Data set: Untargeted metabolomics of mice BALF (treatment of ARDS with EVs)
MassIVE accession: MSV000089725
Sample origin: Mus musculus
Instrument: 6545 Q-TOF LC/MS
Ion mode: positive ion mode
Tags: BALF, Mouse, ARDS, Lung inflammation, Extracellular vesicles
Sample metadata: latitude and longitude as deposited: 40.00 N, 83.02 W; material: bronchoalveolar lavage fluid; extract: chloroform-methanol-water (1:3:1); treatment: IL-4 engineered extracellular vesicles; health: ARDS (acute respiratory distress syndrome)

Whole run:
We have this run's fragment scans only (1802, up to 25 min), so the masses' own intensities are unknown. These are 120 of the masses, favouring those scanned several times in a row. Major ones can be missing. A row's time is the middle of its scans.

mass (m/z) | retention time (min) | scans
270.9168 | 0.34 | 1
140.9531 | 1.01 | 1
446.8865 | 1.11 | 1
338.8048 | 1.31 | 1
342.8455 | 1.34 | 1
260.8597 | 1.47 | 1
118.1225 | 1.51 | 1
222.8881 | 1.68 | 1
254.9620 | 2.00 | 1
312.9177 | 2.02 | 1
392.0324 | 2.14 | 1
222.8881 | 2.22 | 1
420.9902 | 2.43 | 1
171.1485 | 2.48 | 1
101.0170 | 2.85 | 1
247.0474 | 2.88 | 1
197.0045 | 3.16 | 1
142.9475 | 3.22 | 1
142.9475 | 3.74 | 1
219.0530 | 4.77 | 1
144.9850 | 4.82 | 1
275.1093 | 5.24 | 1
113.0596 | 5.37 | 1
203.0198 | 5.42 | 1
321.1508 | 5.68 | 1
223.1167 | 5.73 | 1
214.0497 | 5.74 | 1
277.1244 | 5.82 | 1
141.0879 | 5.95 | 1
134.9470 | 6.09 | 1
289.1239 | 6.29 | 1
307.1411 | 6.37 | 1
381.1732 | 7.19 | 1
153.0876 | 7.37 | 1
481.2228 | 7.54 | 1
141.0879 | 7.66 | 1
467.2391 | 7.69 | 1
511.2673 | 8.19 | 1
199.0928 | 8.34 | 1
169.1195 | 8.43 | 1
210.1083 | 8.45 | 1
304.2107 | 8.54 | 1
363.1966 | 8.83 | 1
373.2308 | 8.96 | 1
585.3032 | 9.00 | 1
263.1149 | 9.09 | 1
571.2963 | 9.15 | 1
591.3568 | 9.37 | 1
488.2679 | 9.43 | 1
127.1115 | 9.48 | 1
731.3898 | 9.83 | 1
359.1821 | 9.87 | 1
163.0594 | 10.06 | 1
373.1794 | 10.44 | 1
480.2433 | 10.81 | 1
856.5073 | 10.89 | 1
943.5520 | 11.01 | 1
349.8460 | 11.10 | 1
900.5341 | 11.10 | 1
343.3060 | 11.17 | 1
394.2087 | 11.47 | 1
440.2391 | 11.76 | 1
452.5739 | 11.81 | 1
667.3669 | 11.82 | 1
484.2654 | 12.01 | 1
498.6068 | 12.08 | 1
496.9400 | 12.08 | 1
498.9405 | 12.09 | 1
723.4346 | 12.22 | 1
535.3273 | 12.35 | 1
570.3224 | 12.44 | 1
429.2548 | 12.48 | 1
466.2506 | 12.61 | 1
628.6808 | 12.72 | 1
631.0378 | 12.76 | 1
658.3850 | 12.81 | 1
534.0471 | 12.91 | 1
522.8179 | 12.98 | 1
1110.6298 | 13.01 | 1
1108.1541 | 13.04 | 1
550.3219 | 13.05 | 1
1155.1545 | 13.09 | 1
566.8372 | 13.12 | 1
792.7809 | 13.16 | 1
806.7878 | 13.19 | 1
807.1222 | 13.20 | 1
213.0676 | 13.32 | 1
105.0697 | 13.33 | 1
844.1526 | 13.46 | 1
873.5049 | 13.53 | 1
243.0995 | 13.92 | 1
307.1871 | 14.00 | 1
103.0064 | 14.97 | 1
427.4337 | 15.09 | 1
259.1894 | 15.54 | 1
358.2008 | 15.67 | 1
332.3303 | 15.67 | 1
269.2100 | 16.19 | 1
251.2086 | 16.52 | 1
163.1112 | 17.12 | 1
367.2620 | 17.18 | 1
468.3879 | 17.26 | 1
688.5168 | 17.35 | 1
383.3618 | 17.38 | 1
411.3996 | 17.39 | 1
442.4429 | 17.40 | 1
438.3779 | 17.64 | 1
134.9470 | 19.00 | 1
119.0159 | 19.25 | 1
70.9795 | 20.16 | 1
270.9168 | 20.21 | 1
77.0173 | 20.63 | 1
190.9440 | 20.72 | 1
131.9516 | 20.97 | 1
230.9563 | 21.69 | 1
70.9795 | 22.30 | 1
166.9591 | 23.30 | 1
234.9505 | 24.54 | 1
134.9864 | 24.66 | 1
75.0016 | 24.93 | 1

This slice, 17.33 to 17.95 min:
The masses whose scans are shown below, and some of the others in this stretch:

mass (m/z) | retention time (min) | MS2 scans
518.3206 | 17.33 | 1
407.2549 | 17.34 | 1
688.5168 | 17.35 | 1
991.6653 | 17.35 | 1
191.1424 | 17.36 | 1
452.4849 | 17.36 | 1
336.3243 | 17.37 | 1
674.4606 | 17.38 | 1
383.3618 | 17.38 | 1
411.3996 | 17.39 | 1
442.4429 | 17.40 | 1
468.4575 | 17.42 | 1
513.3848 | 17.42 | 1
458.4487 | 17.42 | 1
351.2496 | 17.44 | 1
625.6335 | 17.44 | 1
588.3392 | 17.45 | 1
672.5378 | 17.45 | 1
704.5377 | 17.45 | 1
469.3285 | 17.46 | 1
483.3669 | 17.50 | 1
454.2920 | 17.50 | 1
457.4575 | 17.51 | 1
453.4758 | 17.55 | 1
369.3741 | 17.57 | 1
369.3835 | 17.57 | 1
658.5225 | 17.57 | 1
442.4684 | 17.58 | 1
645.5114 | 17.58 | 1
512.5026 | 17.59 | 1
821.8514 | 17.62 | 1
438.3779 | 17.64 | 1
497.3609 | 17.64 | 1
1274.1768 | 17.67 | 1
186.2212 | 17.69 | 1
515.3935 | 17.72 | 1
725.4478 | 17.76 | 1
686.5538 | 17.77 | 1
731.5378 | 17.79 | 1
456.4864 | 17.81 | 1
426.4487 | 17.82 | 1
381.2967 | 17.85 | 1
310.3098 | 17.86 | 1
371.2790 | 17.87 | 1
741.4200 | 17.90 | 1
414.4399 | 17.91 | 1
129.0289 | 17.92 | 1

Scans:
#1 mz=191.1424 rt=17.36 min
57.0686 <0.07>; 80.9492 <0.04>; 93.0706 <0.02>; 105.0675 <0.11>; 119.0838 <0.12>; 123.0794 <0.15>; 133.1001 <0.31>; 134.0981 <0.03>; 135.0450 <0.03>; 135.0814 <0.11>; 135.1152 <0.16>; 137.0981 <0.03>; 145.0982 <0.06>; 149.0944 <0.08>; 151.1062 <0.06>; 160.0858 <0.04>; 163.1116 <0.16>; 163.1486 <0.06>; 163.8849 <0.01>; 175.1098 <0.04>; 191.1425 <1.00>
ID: Ion formula probably C13H19O+. This spectrum alone may not be enough to confirm it. Estimated probability 0.83.
Peak assignments: 191.1425: C13H19O+ precursor | 175.1098: C12H15O+ | 163.1116: C11H15O+ | 135.1152: C10H15+ | 133.1001: C10H13+ | 123.0794: C8H11O+ | 57.0686: C4H9+

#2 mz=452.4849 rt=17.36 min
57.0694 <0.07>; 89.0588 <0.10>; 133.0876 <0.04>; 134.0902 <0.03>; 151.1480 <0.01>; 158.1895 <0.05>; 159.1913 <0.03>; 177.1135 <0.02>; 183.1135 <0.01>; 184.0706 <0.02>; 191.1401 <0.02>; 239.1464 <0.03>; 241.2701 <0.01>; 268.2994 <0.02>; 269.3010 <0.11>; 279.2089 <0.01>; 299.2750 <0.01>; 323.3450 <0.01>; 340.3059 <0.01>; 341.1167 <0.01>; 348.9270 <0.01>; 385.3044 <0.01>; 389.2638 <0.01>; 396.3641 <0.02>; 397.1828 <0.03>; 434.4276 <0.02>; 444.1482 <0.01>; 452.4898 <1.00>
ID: Formula: undetermined. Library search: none.

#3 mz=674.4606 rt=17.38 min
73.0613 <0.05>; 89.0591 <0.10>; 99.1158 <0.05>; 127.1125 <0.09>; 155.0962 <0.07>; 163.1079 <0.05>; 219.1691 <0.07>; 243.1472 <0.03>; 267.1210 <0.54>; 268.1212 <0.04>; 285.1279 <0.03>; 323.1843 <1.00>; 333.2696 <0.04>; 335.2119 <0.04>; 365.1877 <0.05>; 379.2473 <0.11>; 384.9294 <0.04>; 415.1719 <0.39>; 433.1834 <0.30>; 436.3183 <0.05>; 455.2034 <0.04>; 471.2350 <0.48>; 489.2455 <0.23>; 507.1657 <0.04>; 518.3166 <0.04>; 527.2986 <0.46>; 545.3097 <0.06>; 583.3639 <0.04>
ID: [M+NH4]+ of C39H60O8, probably CC(C)(C)c1cc(CCC(=O)OCC(CO)(CO)COC(=O)CCc2cc(C(C)(C)C)c(O)c(C(C)(C)C)c2)cc(C(C)(C)C)c1O. Estimated probability 0.74. Class: Benzene and substituted derivatives.
Structure candidates for C39H60O8 [M+NH4]+, most likely first: CC(C)(C)c1cc(CCC(=O)OCC(CO)(CO)COC(=O)CCc2cc(C(C)(C)C)c(O)c(C(C)(C)C)c2)cc(C(C)(C)C)c1O 0.74 | not listed 0.26
Peak assignments: 545.3097: C31H45O8+ | 489.2455: C27H37O8+ | 436.3183: C29H42NO2+ | 433.1834: C23H29O8+ | 379.2473: C22H35O5+ | 365.1877: C27H25O+ | 323.1843: C18H27O5+ | 267.1210: C14H19O5+ | 99.1158: C7H15+

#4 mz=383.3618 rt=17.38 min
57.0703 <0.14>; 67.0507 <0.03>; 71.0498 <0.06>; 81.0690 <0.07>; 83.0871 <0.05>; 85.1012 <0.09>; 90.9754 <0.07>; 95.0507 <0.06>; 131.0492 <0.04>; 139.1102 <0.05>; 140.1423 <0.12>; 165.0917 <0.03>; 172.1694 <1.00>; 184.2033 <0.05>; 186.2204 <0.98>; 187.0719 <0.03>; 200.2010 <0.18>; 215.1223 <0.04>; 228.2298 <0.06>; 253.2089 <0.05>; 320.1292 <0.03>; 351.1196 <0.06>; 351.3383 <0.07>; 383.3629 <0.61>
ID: Ion C23H47N2O2+, likely [M+H]+ of C23H46N2O2; structure open. Estimated probability 0.79.
Peak assignments: 383.3629: C23H47N2O2+ precursor | 228.2298: C14H30NO+ | 200.2010: C12H26NO+ | 186.2204: C12H28N+ | 172.1694: C10H22NO+ | 140.1423: C9H18N+ | 139.1102: C9H15O+ | 85.1012: C6H13+ | 81.0690: C6H9+ | 57.0703: C4H9+

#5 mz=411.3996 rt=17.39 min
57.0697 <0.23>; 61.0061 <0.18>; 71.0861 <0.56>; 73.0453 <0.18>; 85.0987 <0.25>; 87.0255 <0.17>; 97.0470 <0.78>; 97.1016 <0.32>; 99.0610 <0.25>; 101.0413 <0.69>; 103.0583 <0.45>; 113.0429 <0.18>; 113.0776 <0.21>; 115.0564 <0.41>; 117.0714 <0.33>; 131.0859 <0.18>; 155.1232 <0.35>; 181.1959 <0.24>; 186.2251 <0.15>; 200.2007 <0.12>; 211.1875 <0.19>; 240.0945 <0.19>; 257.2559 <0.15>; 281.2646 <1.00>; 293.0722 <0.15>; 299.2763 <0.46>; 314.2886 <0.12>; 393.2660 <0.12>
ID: Formula: undetermined. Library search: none.

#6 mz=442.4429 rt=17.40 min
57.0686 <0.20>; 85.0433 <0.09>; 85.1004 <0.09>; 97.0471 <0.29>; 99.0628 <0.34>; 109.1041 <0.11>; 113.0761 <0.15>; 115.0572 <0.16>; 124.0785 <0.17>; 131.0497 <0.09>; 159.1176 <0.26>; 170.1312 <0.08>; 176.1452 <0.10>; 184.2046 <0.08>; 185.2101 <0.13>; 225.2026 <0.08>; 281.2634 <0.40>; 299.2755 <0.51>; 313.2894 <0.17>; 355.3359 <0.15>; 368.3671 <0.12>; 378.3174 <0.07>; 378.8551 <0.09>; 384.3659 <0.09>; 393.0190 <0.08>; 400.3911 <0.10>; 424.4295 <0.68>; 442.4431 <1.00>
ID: Formula: undetermined. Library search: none.

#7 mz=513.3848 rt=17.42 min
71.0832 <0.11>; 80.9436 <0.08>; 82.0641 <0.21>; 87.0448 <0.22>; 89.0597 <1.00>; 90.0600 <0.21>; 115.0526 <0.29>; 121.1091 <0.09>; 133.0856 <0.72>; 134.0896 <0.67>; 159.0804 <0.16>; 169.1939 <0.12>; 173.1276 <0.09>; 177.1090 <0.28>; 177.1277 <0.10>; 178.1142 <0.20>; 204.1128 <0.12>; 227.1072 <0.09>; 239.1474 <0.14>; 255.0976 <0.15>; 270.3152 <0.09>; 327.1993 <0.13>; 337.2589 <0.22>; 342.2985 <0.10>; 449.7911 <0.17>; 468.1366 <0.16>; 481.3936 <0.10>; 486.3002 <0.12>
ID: Formula: undetermined. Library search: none.

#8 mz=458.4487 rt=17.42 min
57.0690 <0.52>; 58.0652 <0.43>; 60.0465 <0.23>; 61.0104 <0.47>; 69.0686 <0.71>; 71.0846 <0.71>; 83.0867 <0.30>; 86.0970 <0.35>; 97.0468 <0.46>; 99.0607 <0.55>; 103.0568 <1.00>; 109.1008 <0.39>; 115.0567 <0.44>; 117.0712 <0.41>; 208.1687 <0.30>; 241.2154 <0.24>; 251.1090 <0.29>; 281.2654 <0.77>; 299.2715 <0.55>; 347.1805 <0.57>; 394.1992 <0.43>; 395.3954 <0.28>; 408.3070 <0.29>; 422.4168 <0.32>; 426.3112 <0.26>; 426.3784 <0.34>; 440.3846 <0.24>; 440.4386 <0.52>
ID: Neutral losses: H2O to 440.4386. Formula: undetermined. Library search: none.

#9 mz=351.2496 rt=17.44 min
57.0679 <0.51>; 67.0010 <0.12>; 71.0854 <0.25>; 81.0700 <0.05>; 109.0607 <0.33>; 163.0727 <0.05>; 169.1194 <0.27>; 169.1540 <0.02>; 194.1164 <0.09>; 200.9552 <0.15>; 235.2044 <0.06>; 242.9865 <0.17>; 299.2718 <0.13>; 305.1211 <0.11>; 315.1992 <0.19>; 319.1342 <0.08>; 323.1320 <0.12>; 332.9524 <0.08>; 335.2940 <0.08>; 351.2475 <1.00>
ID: Formula: undetermined. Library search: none.

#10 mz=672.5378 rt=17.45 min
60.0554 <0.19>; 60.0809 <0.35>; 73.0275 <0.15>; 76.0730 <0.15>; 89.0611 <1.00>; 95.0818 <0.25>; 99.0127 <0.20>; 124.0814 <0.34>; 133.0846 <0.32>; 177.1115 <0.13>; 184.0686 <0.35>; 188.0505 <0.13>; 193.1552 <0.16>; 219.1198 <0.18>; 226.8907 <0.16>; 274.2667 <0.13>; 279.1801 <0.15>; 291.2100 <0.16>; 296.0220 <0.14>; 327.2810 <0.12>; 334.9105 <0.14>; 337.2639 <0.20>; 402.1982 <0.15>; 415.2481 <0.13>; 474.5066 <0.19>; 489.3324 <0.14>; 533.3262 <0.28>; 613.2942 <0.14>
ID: Ion formula probably C38H74NO8+.

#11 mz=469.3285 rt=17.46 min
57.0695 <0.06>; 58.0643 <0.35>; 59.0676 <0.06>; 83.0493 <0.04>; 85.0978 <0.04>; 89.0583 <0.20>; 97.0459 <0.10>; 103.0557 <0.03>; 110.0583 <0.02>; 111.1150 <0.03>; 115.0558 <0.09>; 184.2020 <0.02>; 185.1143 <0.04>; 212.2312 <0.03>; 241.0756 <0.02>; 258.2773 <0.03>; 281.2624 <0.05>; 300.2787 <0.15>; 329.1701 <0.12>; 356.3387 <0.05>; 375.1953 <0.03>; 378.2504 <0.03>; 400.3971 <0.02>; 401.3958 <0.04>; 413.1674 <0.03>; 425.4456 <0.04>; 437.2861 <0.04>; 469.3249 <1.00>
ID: Formula: undetermined. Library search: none.

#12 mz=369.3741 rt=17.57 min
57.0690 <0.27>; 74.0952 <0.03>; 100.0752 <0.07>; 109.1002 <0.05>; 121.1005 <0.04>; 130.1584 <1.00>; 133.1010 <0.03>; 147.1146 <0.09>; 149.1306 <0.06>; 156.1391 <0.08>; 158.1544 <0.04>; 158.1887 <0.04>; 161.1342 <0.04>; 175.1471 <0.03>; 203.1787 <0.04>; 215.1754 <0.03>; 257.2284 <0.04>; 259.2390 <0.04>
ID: Formula: undetermined. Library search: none.

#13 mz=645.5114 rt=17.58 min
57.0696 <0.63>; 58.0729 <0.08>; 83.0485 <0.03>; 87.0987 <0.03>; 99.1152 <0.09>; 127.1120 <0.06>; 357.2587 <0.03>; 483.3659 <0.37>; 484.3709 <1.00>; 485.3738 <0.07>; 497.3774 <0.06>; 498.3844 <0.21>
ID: Ion C36H70NO8+, likely [M+NH4]+ of C36H66O8; structure open. What was isolated is the M+1 isotope of that ion. Estimated probability 0.81.

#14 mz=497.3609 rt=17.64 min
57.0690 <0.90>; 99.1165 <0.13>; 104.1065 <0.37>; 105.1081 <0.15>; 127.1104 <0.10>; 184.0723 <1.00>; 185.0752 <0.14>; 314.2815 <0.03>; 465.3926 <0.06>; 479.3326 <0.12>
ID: Formula: undetermined. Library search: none.

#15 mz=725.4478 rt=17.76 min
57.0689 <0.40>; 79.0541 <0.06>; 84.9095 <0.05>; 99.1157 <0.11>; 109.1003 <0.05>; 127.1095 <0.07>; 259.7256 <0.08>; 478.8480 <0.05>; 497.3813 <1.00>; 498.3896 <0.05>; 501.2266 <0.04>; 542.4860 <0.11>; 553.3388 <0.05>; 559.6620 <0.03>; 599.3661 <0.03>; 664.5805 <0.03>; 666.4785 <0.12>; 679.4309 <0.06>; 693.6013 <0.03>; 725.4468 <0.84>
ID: Formula: undetermined. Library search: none.

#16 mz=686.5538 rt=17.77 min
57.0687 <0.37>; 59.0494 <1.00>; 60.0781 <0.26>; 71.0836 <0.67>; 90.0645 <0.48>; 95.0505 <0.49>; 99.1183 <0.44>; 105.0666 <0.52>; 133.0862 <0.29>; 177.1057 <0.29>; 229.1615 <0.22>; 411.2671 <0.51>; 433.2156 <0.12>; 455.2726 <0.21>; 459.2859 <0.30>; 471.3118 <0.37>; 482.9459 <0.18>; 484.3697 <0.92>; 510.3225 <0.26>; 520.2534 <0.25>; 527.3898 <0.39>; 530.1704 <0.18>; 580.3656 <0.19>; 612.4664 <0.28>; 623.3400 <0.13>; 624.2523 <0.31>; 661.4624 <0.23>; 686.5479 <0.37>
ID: Ion formula probably C39H76NO8+.

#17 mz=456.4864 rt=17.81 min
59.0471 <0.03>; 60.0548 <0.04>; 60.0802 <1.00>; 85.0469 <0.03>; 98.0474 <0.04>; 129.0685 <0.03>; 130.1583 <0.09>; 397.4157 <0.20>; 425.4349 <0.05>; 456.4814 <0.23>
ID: Candidate ion formulas, none certain: C28H62N3O+ 0.17. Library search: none.

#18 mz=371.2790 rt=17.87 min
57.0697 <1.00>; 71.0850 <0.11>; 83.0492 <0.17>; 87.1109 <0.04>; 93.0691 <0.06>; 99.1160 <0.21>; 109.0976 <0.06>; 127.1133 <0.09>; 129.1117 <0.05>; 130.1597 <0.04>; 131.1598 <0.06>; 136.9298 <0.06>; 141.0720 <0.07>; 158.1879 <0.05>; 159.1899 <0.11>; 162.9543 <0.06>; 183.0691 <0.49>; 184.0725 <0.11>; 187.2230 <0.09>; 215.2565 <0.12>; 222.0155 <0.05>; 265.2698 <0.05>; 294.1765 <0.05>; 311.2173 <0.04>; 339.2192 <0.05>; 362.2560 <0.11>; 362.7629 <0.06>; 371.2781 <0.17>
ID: Formula: undetermined. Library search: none.

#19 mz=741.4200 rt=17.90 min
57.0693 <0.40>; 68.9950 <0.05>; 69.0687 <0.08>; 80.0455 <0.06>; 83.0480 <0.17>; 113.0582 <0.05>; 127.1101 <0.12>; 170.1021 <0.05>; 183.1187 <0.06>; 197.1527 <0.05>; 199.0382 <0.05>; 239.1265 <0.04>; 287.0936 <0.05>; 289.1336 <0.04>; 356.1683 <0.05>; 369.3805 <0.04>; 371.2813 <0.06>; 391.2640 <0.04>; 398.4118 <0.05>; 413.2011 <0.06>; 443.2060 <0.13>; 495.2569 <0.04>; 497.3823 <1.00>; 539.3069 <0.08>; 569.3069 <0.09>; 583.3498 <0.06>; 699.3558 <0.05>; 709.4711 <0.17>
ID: Formula: undetermined. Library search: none.

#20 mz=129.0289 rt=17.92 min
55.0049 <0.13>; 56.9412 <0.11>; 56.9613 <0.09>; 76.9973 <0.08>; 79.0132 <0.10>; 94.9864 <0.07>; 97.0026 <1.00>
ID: Ion formula probably C4H5N2O3+. Estimated probability 0.60.
Peak assignments: 97.0026: C3HN2O2+

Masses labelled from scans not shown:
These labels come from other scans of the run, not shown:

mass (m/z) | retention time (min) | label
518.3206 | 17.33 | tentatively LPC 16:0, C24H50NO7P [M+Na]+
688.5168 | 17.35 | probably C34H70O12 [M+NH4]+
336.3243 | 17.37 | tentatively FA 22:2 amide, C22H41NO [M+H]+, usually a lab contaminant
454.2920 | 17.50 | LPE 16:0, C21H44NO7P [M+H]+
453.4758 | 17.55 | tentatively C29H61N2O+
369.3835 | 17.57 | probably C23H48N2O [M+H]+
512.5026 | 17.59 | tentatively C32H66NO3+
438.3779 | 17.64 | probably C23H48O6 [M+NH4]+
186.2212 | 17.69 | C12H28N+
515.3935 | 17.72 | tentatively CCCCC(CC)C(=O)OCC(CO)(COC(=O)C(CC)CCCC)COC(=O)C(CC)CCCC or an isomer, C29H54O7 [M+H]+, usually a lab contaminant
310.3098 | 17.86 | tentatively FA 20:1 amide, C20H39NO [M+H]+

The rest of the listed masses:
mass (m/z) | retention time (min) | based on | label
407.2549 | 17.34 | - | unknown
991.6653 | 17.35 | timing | probably [2M+H]+ of the molecule that gives 518.3206 (tentatively LPC 16:0)
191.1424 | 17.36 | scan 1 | tentatively C13H19O+
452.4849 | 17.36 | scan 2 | unknown
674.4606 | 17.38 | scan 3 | likely CC(C)(C)c1cc(CCC(=O)OCC(CO)(CO)COC(=O)CCc2cc(C(C)(C)C)c(O)c(C(C)(C)C)c2)cc(C(C)(C)C)c1O, C39H60O8 [M+NH4]+, usually a lab contaminant
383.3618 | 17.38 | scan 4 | probably C23H46N2O2 [M+H]+
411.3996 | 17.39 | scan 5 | unknown
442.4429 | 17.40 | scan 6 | unknown
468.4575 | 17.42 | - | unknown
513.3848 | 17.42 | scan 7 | unknown
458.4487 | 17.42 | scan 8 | unknown
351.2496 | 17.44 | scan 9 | unknown
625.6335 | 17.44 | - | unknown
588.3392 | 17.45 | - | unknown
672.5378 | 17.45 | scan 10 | tentatively C38H74NO8+
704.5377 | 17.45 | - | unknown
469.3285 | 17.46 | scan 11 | unknown
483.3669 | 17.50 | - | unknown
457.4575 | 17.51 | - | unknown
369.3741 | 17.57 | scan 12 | unknown
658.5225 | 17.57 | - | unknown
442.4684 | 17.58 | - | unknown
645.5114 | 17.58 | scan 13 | perhaps an isotope peak of C36H70NO8+
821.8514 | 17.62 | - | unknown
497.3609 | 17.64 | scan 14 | unknown
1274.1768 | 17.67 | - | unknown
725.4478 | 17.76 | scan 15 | unknown
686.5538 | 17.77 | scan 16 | tentatively C39H76NO8+
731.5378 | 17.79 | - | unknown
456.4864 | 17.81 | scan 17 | unknown
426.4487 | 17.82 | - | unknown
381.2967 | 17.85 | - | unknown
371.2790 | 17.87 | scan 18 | unknown
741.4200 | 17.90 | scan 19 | unknown
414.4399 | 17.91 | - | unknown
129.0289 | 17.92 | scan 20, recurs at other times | tentatively C4H5N2O3+ (perhaps background, or a peak's tail)

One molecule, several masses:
- At 17.33 min, 2 masses probably come from one molecule, tentatively LPC 16:0 (C24H50NO7P): 518.3206 [M+Na]+ and 991.6653 [2M+H]+.